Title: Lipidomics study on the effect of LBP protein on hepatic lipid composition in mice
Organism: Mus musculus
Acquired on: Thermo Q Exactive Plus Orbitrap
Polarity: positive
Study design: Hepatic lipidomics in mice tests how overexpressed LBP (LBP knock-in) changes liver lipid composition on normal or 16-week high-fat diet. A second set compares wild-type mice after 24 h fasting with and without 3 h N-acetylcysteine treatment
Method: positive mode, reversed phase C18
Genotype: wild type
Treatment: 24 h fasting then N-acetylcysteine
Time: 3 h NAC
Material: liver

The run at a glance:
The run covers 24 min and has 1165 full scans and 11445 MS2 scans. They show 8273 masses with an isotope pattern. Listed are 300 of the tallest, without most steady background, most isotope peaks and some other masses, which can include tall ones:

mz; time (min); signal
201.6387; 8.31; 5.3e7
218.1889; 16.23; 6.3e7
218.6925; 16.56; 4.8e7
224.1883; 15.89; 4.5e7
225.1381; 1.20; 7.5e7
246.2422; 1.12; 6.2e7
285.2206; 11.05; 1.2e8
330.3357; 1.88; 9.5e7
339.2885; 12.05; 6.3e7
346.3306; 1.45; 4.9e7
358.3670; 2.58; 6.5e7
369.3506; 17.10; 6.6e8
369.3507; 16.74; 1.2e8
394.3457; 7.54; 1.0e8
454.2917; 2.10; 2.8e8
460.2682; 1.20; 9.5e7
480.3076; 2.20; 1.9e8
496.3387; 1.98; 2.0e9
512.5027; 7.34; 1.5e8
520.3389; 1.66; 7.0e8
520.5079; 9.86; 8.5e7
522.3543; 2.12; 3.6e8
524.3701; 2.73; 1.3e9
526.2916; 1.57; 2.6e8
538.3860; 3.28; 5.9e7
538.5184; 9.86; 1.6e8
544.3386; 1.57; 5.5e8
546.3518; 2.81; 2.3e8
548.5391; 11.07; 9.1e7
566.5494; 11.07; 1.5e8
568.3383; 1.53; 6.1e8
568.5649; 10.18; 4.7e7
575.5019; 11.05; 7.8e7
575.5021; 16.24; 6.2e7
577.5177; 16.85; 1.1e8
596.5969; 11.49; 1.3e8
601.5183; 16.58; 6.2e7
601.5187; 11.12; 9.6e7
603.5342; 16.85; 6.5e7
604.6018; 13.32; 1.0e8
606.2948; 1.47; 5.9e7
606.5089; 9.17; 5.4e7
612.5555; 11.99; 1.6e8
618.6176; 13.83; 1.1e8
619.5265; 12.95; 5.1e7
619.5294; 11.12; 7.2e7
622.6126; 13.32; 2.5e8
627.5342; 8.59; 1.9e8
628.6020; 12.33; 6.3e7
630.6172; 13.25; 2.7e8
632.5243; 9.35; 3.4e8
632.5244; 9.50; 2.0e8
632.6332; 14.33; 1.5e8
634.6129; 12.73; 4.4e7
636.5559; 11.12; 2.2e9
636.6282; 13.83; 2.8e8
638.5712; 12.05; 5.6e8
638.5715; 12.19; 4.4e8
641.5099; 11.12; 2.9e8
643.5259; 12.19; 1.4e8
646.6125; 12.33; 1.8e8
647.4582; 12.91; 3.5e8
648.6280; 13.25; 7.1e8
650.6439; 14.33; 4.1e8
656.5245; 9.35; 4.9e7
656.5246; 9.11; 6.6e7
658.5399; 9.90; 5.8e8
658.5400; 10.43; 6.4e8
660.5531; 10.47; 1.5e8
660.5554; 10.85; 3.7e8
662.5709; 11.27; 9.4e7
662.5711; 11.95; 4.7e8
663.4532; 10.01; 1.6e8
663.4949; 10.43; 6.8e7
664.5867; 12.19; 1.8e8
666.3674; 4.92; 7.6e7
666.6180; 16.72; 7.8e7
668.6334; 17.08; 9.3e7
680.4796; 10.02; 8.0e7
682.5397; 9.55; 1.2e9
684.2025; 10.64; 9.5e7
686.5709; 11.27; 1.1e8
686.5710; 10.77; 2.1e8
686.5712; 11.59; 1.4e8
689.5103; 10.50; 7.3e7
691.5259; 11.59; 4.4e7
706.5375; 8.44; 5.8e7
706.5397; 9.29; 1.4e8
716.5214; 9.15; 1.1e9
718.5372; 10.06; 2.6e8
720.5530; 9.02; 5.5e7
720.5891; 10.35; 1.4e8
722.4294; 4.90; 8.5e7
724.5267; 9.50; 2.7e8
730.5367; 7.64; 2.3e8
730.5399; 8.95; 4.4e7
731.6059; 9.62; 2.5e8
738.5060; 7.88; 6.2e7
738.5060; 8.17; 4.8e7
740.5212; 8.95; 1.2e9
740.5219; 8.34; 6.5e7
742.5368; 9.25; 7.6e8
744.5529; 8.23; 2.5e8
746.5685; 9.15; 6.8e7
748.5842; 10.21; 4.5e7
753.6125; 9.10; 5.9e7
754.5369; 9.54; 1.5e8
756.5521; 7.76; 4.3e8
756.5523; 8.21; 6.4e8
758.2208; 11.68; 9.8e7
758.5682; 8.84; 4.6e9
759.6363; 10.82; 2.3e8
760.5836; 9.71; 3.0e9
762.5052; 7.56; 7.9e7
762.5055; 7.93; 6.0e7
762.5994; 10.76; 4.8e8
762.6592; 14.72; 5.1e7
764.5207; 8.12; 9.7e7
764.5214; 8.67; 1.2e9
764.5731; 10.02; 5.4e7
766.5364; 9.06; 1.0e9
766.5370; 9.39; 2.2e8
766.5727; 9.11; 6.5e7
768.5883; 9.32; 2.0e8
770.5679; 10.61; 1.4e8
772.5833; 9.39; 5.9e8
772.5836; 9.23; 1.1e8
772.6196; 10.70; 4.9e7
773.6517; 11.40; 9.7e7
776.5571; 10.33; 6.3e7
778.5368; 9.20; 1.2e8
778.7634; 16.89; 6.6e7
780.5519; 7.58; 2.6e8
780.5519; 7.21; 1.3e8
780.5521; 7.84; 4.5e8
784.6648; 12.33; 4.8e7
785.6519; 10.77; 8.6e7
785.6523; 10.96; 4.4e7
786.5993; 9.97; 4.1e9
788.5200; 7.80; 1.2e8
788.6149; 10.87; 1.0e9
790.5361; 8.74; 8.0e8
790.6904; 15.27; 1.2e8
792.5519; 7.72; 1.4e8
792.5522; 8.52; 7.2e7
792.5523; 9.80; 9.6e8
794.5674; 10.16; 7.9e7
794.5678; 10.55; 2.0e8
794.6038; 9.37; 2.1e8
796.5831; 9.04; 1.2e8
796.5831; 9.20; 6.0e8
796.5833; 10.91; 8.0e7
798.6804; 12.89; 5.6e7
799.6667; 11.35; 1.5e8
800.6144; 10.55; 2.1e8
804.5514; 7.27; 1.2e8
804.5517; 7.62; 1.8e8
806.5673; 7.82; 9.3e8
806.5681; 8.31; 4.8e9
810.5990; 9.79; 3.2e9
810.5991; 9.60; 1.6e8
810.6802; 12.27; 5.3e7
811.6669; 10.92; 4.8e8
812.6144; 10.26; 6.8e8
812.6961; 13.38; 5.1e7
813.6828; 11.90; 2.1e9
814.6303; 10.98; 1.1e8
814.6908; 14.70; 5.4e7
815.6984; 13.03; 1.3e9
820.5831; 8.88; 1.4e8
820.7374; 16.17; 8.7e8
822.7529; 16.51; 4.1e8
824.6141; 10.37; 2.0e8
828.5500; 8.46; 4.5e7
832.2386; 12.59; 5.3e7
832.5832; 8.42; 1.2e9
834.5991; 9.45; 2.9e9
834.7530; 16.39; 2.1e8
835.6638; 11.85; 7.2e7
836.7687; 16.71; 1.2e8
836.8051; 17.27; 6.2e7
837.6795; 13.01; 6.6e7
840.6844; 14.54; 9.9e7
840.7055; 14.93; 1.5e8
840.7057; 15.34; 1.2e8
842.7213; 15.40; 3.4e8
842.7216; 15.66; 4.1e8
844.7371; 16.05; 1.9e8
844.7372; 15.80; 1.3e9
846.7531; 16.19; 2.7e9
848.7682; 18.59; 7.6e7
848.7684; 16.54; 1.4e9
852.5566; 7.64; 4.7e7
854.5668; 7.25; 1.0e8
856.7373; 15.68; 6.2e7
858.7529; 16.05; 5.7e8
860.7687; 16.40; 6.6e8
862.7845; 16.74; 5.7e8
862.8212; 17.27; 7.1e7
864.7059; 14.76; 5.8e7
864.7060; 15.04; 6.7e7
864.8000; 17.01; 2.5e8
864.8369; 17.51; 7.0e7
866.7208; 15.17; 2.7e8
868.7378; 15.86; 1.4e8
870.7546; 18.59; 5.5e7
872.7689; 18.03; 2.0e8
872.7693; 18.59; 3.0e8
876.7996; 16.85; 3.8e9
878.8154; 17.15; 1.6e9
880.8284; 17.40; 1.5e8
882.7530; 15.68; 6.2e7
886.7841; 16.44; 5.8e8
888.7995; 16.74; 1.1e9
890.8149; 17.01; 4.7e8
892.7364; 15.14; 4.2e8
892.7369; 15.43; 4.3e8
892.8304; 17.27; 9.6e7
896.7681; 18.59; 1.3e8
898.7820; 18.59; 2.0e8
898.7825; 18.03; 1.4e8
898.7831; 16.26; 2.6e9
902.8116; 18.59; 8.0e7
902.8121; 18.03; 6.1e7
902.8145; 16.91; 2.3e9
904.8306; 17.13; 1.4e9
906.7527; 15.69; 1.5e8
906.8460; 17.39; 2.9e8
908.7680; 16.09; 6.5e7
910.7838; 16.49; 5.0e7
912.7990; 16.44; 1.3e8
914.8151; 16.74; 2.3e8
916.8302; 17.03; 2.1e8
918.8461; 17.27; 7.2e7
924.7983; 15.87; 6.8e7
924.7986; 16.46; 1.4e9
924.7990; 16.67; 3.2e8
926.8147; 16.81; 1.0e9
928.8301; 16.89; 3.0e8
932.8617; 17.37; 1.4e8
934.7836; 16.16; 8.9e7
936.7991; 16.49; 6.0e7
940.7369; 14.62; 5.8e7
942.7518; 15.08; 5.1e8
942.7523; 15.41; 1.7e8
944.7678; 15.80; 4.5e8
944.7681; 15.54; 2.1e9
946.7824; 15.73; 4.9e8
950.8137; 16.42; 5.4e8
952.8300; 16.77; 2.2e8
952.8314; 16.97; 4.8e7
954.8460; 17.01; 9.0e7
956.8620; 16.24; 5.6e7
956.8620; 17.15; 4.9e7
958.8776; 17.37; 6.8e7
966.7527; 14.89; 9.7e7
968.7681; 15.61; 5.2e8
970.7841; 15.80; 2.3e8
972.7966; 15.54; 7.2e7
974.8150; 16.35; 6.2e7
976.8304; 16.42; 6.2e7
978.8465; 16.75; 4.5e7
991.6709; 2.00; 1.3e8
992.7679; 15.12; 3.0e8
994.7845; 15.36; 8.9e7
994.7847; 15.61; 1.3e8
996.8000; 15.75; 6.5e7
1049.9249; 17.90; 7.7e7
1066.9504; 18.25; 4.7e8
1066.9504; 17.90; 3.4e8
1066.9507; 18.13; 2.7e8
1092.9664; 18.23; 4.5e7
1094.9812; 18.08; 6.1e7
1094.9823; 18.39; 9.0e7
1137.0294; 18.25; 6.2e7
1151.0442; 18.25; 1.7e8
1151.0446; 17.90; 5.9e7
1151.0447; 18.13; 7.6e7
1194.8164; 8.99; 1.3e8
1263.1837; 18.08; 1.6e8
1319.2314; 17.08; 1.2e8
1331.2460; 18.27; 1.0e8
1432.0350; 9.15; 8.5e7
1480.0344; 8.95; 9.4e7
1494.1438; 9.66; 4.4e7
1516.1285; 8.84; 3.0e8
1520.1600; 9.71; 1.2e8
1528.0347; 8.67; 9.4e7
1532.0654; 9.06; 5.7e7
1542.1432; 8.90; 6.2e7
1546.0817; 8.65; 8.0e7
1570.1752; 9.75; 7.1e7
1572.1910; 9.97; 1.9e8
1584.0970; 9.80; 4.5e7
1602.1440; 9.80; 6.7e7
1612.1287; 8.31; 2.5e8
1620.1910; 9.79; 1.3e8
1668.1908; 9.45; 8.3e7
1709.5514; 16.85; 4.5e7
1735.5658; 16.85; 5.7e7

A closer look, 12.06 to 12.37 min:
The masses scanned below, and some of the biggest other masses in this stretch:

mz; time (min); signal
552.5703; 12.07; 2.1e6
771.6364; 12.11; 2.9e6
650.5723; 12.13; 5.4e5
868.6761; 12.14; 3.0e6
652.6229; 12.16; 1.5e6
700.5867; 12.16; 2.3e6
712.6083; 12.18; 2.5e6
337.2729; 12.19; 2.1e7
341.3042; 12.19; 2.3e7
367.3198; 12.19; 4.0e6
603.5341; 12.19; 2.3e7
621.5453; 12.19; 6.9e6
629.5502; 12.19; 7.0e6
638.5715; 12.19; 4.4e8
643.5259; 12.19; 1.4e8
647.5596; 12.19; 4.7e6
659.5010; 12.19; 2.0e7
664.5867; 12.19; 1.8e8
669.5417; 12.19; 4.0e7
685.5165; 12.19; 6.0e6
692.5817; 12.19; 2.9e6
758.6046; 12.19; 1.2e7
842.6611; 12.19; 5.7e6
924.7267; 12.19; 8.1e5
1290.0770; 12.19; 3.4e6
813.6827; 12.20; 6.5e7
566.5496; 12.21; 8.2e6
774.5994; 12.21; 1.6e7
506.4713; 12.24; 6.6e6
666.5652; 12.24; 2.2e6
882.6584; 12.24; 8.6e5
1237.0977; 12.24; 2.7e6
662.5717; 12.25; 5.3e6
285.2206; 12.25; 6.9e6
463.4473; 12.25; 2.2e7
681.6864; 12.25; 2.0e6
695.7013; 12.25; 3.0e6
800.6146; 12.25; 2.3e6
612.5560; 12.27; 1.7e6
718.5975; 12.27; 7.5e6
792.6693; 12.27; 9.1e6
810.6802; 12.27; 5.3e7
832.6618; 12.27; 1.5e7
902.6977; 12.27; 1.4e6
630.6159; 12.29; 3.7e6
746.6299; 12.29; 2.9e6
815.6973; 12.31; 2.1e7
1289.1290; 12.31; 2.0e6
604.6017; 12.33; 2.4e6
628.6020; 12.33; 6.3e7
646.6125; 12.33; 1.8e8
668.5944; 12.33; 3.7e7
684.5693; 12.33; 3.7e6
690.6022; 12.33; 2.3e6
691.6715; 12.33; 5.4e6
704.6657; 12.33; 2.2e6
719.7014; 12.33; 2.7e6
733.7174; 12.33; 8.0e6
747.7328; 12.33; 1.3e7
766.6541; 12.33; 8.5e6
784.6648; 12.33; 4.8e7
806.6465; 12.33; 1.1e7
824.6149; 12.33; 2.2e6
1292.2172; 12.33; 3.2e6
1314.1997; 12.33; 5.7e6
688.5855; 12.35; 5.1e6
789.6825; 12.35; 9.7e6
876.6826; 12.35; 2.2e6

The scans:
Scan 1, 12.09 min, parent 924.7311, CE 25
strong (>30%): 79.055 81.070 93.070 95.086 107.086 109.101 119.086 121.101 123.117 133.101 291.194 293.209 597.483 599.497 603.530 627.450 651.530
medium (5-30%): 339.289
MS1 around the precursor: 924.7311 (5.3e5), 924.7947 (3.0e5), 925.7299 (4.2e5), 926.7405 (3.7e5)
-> Low-mass fragments fit 133.101 C10H13+, 123.117 C9H15+, 121.101 C9H13+, 119.086 C9H11+, 109.101 C8H13+, 107.086 C8H11+, 95.086 C7H11+, 93.070 C7H9+, 81.070 C6H9+, 79.055 C6H7+.

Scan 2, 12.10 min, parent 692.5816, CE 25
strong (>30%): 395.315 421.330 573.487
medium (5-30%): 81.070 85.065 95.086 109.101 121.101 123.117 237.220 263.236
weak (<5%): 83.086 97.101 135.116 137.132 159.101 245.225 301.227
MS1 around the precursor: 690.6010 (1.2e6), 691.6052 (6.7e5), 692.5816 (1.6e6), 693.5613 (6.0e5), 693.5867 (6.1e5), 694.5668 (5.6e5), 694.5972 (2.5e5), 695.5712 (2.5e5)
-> Ion C42H78NO6+, likely [M+NH4]+ of C42H74O6; structure open. (p = 0.97). Class: Glycerolipids.
Annotated peaks:
573.487 C37H65O4+
421.330 C26H45O4+
395.315 C24H43O4+
263.236 C18H31O+
135.116 C10H15+
123.117 C9H15+
121.101 C9H13+
109.101 C8H13+
95.086 C7H11+
85.065 C5H9O+
83.086 C6H11+
81.070 C6H9+

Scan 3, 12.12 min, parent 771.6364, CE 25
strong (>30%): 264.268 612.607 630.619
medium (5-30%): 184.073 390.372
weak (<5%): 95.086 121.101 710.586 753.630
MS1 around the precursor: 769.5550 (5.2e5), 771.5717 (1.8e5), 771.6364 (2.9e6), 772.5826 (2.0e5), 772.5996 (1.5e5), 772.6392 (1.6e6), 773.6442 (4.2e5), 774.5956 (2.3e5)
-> Composition C44H88N2O6P+; not identified further. (p = 0.99). Class: Organic phosphoric acids and derivatives.
Annotated peaks:
710.586 C42H81NO5P+ (C2H7NO lost)
630.619 C42H80NO2+
612.607 C42H78NO+
390.372 C26H48NO+
264.268 C18H34N+
184.073 C5H15NO4P+

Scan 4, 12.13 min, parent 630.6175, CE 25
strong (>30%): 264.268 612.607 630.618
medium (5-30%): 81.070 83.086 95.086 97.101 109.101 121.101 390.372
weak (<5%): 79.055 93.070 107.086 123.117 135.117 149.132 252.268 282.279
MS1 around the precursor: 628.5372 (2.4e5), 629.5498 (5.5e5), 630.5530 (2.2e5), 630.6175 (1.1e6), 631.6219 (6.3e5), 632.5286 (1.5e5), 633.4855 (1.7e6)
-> Composition C42H80NO2+; not identified further. (p = 0.99). Class: Sphingolipids.
Annotated peaks:
630.618 C42H80NO2+ precursor
612.607 C42H78NO+ (H2O lost)
390.372 C26H48NO+
282.279 C18H36NO+
264.268 C18H34N+
135.117 C10H15+
121.101 C9H13+
109.101 C8H13+
97.101 C7H13+
95.086 C7H11+
83.086 C6H11+
81.070 C6H9+

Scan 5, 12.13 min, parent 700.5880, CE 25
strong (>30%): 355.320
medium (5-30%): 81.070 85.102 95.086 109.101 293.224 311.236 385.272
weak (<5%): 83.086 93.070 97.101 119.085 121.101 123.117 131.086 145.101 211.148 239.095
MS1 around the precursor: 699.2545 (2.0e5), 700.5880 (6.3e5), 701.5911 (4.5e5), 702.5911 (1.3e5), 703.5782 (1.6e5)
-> Level 3: DG 19:0_22:6 | C44H74O5 | [M+NH4]+.
Annotated peaks:
131.086 C10H11+
119.085 C9H11+
109.101 C8H13+
95.086 C7H11+
85.102 C6H13+
81.070 C6H9+

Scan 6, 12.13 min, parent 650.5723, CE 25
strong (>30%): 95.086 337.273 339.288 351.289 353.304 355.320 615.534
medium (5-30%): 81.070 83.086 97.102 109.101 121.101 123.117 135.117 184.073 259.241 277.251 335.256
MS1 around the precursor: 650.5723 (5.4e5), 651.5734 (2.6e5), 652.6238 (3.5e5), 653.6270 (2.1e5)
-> diacylglycerol; DG 37:3; C40H72O5; [M+NH4]+.
Annotated peaks:
615.534 C40H71O4+ (H2O + NH3 lost)
351.289 C22H39O3+
259.241 C19H31+
135.117 C10H15+
123.117 C9H15+
121.101 C9H13+
109.101 C8H13+
97.102 C7H13+
95.086 C7H11+
83.086 C6H11+
81.070 C6H9+

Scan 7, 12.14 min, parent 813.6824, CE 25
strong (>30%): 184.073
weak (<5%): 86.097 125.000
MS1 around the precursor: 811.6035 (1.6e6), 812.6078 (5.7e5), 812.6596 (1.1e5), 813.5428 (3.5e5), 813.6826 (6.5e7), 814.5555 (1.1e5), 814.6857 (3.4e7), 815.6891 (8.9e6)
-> Ion C47H94N2O6P+, likely [M+H]+ of C47H93N2O6P; structure open. (p = 0.99). Class: Sphingolipids.
Annotated peaks:
184.073 C5H15NO4P+
86.097 C5H12N+

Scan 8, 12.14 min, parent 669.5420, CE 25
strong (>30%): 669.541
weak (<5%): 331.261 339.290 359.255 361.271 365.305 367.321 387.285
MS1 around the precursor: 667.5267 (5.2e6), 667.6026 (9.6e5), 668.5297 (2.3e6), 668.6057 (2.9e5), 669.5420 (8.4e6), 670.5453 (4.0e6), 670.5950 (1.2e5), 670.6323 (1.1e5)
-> Tentative composition C41H74NaO5+.
Annotated peaks:
669.541 C41H74NaO5+ precursor
367.321 C23H43O3+
361.271 C21H38NaO3+
359.255 C21H36NaO3+
339.290 C21H39O3+
331.261 C20H36NaO2+

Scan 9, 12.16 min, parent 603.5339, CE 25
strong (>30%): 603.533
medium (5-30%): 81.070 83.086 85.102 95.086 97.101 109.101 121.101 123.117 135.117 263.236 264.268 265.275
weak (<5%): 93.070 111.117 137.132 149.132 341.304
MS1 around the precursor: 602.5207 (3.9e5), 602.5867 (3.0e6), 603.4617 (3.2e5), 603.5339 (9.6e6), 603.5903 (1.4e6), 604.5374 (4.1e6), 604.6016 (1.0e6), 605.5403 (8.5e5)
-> Composition C39H71O4+; not identified further. (p = 0.99). Class: Glycerolipids.
Annotated peaks:
603.533 C39H71O4+ precursor
149.132 C11H17+
137.132 C10H17+
135.117 C10H15+
123.117 C9H15+
121.101 C9H13+
111.117 C8H15+
109.101 C8H13+
97.101 C7H13+
95.086 C7H11+
93.070 C7H9+
85.102 C6H13+
83.086 C6H11+
81.070 C6H9+

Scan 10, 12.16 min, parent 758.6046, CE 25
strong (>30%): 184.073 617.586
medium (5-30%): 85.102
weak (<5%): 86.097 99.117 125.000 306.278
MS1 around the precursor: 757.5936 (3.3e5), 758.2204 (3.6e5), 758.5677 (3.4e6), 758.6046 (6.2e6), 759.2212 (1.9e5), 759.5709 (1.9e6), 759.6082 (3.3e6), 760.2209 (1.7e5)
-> Composition C43H85NO7P+; not identified further. (p = 0.99). Class: Glycerophospholipids.
Annotated peaks:
617.586 C41H77O3+
184.073 C5H15NO4P+
86.097 C5H12N+
85.102 C6H13+

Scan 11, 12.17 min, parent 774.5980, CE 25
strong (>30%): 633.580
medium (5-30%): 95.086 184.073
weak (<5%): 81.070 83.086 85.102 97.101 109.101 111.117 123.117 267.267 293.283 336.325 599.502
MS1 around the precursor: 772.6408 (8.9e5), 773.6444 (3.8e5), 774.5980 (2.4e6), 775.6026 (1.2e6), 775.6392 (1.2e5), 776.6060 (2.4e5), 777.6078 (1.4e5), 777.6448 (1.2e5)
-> Composition C43H85NO8P+; not identified further.

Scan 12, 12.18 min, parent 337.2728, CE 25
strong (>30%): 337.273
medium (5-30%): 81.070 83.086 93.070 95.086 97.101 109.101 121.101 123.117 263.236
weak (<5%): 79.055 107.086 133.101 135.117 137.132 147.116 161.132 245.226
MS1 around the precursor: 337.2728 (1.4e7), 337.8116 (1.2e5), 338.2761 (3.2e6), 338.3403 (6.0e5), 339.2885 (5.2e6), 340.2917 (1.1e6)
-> Composition C21H37O3+; not identified further. May be an in-source fragment. (p = 1.00).
Annotated peaks:
337.273 C21H37O3+ precursor
161.132 C12H17+
147.116 C11H15+
137.132 C10H17+
135.117 C10H15+
133.101 C10H13+
123.117 C9H15+
121.101 C9H13+
109.101 C8H13+
107.086 C8H11+
97.101 C7H13+
95.086 C7H11+
93.070 C7H9+
83.086 C6H11+
81.070 C6H9+
79.055 C6H7+

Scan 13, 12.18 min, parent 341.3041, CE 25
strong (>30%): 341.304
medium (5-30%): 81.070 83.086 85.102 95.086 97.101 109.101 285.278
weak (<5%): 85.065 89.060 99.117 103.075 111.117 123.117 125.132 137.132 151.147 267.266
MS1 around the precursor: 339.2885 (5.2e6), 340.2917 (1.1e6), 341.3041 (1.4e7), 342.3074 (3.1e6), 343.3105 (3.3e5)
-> Composition C21H41O3+; not identified further. (p = 1.00). Class: Glycerolipids.
Annotated peaks:
341.304 C21H41O3+ precursor
285.278 C18H37O2+ (C3H4O lost)
137.132 C10H17+
125.132 C9H17+
123.117 C9H15+
111.117 C8H15+
109.101 C8H13+
103.075 C5H11O2+
99.117 C7H15+
97.101 C7H13+
95.086 C7H11+
85.102 C6H13+
85.065 C5H9O+
83.086 C6H11+
81.070 C6H9+

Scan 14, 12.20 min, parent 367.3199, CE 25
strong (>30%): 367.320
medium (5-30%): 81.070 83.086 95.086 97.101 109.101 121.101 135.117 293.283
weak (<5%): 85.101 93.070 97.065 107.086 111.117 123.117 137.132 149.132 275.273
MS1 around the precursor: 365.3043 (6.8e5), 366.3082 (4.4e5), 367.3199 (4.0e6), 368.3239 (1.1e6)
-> Composition C23H43O3+; not identified further. (p = 1.00). Class: Glycerolipids. May be an in-source fragment.
Annotated peaks:
367.320 C23H43O3+ precursor
275.273 C20H35+ (C3H8O3 lost)
149.132 C11H17+
137.132 C10H17+
135.117 C10H15+
123.117 C9H15+
121.101 C9H13+
111.117 C8H15+
109.101 C8H13+
107.086 C8H11+
97.101 C7H13+
97.065 C6H9O+
95.086 C7H11+
93.070 C7H9+
85.101 C6H13+
83.086 C6H11+
81.070 C6H9+

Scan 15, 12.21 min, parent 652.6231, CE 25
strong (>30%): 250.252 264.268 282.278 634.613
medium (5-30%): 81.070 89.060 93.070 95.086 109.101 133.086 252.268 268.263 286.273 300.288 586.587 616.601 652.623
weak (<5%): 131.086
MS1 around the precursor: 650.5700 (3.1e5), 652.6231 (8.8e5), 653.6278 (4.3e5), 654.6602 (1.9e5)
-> Ion C41H82NO4+, likely [M+H]+ of C41H81NO4; structure open. (p = 0.94). Class: Sphingolipids.
Annotated peaks:
652.623 C41H82NO4+ precursor
634.613 C41H80NO3+ (H2O lost)
286.273 C17H36NO2+
282.278 C18H36NO+
268.263 C17H34NO+
264.268 C18H34N+
252.268 C17H34N+
250.252 C17H32N+
131.086 C10H11+
109.101 C8H13+
95.086 C7H11+
93.070 C7H9+
81.070 C6H9+

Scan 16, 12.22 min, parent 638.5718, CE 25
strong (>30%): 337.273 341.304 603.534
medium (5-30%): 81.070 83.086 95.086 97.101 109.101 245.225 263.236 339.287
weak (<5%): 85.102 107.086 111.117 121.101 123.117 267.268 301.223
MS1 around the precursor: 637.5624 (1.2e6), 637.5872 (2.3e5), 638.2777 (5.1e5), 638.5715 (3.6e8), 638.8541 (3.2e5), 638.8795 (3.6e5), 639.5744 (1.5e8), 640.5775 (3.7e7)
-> Level 3: DG 18:0_18:2 | C39H72O5 | [M+NH4]+. Double-bond positions are not determined.
Annotated peaks:
603.534 C39H71O4+ (H2O + NH3 lost)
263.236 C18H31O+
109.101 C8H13+
97.101 C7H13+
95.086 C7H11+
83.086 C6H11+
81.070 C6H9+

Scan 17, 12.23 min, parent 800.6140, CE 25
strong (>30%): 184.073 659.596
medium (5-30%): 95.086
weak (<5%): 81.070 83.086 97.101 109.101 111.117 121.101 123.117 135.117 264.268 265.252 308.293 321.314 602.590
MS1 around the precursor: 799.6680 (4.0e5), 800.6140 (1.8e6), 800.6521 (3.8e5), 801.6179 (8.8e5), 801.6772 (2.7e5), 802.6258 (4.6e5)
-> Composition C45H87NO8P+; not identified further. (p = 1.00). Class: Glycerophospholipids.
Annotated peaks:
659.596 C43H79O4+
184.073 C5H15NO4P+
95.086 C7H11+
83.086 C6H11+
81.070 C6H9+

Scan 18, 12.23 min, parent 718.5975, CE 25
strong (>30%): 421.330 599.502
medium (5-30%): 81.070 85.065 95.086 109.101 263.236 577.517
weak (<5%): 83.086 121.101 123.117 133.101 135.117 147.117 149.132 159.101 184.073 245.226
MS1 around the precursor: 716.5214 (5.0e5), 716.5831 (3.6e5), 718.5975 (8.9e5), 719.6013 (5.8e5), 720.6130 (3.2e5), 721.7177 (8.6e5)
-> Ion C44H80NO6+, likely [M+NH4]+ of C44H76O6; structure open. (p = 0.98). Class: Glycerolipids.
Annotated peaks:
599.502 C39H67O4+
421.330 C26H45O4+
123.117 C9H15+
109.101 C8H13+
95.086 C7H11+
85.065 C5H9O+
81.070 C6H9+

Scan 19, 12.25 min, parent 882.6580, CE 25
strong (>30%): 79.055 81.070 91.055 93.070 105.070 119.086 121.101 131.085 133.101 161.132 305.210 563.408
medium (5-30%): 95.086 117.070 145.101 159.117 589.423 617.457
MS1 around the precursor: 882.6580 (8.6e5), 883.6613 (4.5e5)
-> Lipid: TG 54:13 (C57H84O6, [M+NH4]+).
Annotated peaks:
617.457 C41H61O4+
161.132 C12H17+
159.117 C12H15+
145.101 C11H13+
133.101 C10H13+
131.085 C10H11+
121.101 C9H13+
119.086 C9H11+
117.070 C9H9+
105.070 C8H9+
95.086 C7H11+
93.070 C7H9+
91.055 C7H7+
81.070 C6H9+
79.055 C6H7+

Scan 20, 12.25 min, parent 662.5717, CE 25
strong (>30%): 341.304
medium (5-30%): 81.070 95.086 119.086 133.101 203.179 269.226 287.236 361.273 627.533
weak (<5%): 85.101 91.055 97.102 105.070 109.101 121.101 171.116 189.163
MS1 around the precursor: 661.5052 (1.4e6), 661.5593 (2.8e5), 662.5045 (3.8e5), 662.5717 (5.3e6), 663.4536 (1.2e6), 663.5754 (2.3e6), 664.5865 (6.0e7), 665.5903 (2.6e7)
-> The fragments point to diacylglycerol: DG 18:0_20:4, C41H72O5, [M+NH4]+.
Annotated peaks:
361.273 C23H37O3+
269.226 C20H29+
203.179 C15H23+
133.101 C10H13+
121.101 C9H13+
119.086 C9H11+
109.101 C8H13+
105.070 C8H9+
95.086 C7H11+
85.101 C6H13+
81.070 C6H9+

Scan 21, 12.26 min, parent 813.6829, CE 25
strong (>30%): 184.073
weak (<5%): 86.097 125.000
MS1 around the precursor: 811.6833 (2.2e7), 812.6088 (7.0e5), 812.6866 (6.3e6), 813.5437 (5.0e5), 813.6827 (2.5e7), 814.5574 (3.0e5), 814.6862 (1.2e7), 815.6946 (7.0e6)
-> Ion C47H94N2O6P+, likely [M+H]+ of C47H93N2O6P; structure open. (p = 0.99). Class: Sphingolipids.
Annotated peaks:
184.073 C5H15NO4P+

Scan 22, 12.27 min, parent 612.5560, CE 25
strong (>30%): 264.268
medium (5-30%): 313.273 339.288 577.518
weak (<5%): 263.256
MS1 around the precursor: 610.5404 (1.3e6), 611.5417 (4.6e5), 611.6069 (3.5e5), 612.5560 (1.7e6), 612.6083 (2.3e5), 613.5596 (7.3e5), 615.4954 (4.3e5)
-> Composition C37H74NO5+; not identified further. (p = 1.00). Class: Glycerolipids.
Annotated peaks:
264.268 C18H34N+

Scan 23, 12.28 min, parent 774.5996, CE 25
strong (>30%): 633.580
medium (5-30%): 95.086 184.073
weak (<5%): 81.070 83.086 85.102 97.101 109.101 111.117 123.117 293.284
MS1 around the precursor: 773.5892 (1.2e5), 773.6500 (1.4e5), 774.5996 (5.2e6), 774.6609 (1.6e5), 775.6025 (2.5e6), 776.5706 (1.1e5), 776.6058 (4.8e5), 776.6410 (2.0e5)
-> Composition C43H85NO8P+; not identified further. (p = 1.00). Class: Glycerophospholipids.
Annotated peaks:
633.580 C41H77O4+
184.073 C5H15NO4P+
95.086 C7H11+
81.070 C6H9+

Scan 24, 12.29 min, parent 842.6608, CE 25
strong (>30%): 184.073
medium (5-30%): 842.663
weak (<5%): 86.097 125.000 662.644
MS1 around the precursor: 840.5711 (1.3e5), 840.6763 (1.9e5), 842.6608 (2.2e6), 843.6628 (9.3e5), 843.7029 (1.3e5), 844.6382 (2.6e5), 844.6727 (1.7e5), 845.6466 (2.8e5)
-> Ion C48H93NO8P+, likely [M+H]+ of C48H92NO8P; structure open. (p = 1.00). Class: Glycerophospholipids.
Annotated peaks:
842.663 C48H93NO8P+ precursor
184.073 C5H15NO4P+

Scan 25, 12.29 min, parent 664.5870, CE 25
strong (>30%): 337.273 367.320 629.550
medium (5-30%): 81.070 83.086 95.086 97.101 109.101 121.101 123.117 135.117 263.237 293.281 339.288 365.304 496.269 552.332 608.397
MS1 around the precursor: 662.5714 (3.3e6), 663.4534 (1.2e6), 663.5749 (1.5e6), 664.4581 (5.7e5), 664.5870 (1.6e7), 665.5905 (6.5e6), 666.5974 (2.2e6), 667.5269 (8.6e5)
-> Elutes with scan 8, and together they fit one molecule, C41H74O5, as [M+Na]+ there and [M+NH4]+ here. Level 3: DG 18:2_20:1 | C41H74O5 | [M+NH4]+.
Annotated peaks:
629.550 C41H73O4+ (H2O + NH3 lost)
367.320 C23H43O3+
263.237 C18H31O+
135.117 C10H15+
123.117 C9H15+
121.101 C9H13+
109.101 C8H13+
97.101 C7H13+
95.086 C7H11+
83.086 C6H11+
81.070 C6H9+

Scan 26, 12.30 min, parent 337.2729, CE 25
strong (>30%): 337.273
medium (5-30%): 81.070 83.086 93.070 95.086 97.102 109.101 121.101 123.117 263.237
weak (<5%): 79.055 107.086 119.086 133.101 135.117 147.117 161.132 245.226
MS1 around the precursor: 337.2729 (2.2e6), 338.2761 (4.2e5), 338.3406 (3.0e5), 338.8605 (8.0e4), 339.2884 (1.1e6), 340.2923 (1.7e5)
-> Composition C21H37O3+; not identified further. (p = 1.00).
Annotated peaks:
337.273 C21H37O3+ precursor
263.237 C18H31O+ (C3H6O2 lost)
245.226 C18H29+ (C3H8O3 lost)
161.132 C12H17+
147.117 C11H15+
135.117 C10H15+
133.101 C10H13+
123.117 C9H15+
121.101 C9H13+
119.086 C9H11+
109.101 C8H13+
107.086 C8H11+
97.102 C7H13+
95.086 C7H11+
93.070 C7H9+
83.086 C6H11+
81.070 C6H9+
79.055 C6H7+

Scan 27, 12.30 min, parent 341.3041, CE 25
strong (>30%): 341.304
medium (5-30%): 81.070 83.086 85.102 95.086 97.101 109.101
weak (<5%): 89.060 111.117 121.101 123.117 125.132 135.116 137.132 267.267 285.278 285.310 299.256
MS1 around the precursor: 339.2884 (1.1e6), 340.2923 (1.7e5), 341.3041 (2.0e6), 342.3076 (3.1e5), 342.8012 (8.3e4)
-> Composition C21H41O3+; not identified further. (p = 1.00). Class: Glycerolipids. May be an in-source fragment.
Annotated peaks:
341.304 C21H41O3+ precursor
137.132 C10H17+
135.116 C10H15+
125.132 C9H17+
123.117 C9H15+
121.101 C9H13+
111.117 C8H15+
109.101 C8H13+
97.101 C7H13+
95.086 C7H11+
85.102 C6H13+
83.086 C6H11+
81.070 C6H9+

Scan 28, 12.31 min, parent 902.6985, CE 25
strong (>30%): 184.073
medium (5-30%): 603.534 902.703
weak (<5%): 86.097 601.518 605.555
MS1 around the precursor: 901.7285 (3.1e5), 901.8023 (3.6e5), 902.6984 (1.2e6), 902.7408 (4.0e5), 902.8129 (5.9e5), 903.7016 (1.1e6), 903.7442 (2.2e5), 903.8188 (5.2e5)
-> Likely the lipid PC O-46:7 (C54H96NO7P, [M+H]+). (p = 0.81).
Annotated peaks:
902.703 C54H97NO7P+ precursor
603.534 C39H71O4+
184.073 C5H15NO4P+
86.097 C5H12N+

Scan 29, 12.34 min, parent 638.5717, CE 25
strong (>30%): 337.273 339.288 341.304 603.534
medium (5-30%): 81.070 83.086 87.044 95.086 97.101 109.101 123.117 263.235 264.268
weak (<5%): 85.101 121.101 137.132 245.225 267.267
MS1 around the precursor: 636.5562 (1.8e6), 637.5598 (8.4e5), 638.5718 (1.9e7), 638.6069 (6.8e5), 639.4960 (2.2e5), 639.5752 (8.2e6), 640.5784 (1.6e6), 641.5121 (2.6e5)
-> DG 36:2, C39H72O5, [M+NH4]+; diacylglycerol by its class-specific fragments. Only the total of carbons and double bonds is known.
Annotated peaks:
603.534 C39H71O4+ (H2O + NH3 lost)
264.268 C18H34N+
123.117 C9H15+
109.101 C8H13+
97.101 C7H13+
95.086 C7H11+
87.044 C4H7O2+
83.086 C6H11+
81.070 C6H9+

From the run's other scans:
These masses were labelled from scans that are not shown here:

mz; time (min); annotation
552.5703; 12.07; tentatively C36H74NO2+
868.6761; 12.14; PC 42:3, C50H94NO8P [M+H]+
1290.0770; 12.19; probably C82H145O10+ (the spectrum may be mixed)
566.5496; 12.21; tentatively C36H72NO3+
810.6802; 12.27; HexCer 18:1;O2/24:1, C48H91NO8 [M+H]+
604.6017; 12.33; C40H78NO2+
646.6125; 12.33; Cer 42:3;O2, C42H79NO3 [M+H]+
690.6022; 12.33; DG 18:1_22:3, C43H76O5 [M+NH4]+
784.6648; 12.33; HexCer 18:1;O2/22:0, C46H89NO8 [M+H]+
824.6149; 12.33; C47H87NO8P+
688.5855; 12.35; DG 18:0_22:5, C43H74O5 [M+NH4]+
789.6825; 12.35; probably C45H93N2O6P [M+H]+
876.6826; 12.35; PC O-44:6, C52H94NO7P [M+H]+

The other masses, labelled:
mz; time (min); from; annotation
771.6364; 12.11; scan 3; C44H88N2O6P+
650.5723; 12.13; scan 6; DG 37:3, C40H72O5 [M+NH4]+
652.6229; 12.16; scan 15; probably C41H81NO4 [M+H]+
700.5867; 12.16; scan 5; DG 19:0_22:6, C44H74O5 [M+NH4]+
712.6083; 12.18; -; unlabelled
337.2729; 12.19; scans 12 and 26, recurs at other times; C21H37O3+ (perhaps background, or a peak's tail)
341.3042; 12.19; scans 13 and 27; C21H41O3+
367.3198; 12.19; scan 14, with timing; C23H43O3+, probably an in-source fragment of the molecule that gives 664.5867 (DG 18:2_20:1)
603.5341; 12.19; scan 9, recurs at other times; C39H71O4+ (perhaps background, or a peak's tail)
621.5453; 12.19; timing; probably [M+H]+ of the molecule that gives 638.5715 (DG 18:0_18:2)
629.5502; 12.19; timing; probably [M+H-H2O]+ of the molecule that gives 664.5867 (DG 18:2_20:1)
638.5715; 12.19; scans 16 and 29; DG 18:0_18:2, C39H72O5 [M+NH4]+
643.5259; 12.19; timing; probably [M+Na]+ of the molecule that gives 638.5715 (DG 18:0_18:2)
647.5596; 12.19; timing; probably [M+H]+ of the molecule that gives 664.5867 (DG 18:2_20:1)
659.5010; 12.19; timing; probably [M+K]+ of the molecule that gives 638.5715 (DG 18:0_18:2)
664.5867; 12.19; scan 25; DG 18:2_20:1, C41H74O5 [M+NH4]+
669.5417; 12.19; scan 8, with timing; probably [M+Na]+ of the molecule that gives 664.5867 (DG 18:2_20:1)
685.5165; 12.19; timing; probably [M+K]+ of the molecule that gives 664.5867 (DG 18:2_20:1)
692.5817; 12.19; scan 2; probably C42H74O6 [M+NH4]+
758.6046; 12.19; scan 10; C43H85NO7P+
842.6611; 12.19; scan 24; probably C48H92NO8P [M+H]+
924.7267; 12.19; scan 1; unlabelled
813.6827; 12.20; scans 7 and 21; probably C47H93N2O6P [M+H]+
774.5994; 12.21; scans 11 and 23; probably C43H85NO8P+
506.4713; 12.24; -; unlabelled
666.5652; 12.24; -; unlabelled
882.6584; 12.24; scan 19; TG 54:13, C57H84O6 [M+NH4]+
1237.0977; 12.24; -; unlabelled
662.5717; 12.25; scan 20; DG 18:0_20:4, C41H72O5 [M+NH4]+
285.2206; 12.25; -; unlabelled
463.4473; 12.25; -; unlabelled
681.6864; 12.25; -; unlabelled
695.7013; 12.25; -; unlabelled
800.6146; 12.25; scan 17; C45H87NO8P+
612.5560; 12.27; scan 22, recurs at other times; C37H74NO5+ (perhaps background, or a peak's tail)
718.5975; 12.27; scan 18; probably C44H76O6 [M+NH4]+
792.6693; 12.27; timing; probably [M+H-H2O]+ of the molecule that gives 810.6802 (HexCer 18:1;O2/24:1)
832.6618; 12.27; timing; probably [M+Na]+ of the molecule that gives 810.6802 (HexCer 18:1;O2/24:1)
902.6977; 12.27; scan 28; likely PC O-46:7, C54H96NO7P [M+H]+
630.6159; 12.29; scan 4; C42H80NO2+
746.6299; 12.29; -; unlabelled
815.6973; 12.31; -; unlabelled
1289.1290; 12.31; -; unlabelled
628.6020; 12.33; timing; probably [M+H-H2O]+ of the molecule that gives 646.6125 (Cer 42:3;O2)
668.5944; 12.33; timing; probably [M+Na]+ of the molecule that gives 646.6125 (Cer 42:3;O2)
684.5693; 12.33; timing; probably [M+K]+ of the molecule that gives 646.6125 (Cer 42:3;O2)
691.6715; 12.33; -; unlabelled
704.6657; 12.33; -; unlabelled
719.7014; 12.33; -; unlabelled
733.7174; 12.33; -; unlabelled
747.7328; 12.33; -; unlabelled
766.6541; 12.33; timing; probably [M+H-H2O]+ of the molecule that gives 784.6648 (HexCer 18:1;O2/22:0)
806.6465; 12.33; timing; probably [M+Na]+ of the molecule that gives 784.6648 (HexCer 18:1;O2/22:0)
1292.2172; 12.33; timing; probably [2M+H]+ of the molecule that gives 646.6125 (Cer 42:3;O2)
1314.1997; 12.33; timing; probably [2M+Na]+ of the molecule that gives 646.6125 (Cer 42:3;O2)

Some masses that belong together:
- At 12.19 min, 4 masses probably come from one molecule, DG 18:0_18:2 (C39H72O5): 638.5715 [M+NH4]+, 621.5453 [M+H]+, 643.5259 [M+Na]+ and 659.5010 [M+K]+.
- At 12.19 min, 6 masses probably come from one molecule, DG 18:2_20:1 (C41H74O5): 664.5867 [M+NH4]+, 647.5596 [M+H]+, 669.5417 [M+Na]+, 685.5165 [M+K]+, 629.5502 [M+H-H2O]+ and 367.3198 fragment.
- At 12.27 min, 3 masses probably come from one molecule, HexCer 18:1;O2/24:1 (C48H91NO8): 810.6802 [M+H]+, 832.6618 [M+Na]+ and 792.6693 [M+H-H2O]+.
- At 12.33 min, 6 masses probably come from one molecule, Cer 42:3;O2 (C42H79NO3): 646.6125 [M+H]+, 668.5944 [M+Na]+, 684.5693 [M+K]+, 628.6020 [M+H-H2O]+, 1292.2172 [2M+H]+ and 1314.1997 [2M+Na]+.
- At 12.33 min, 3 masses probably come from one molecule, HexCer 18:1;O2/22:0 (C46H89NO8): 784.6648 [M+H]+, 806.6465 [M+Na]+ and 766.6541 [M+H-H2O]+.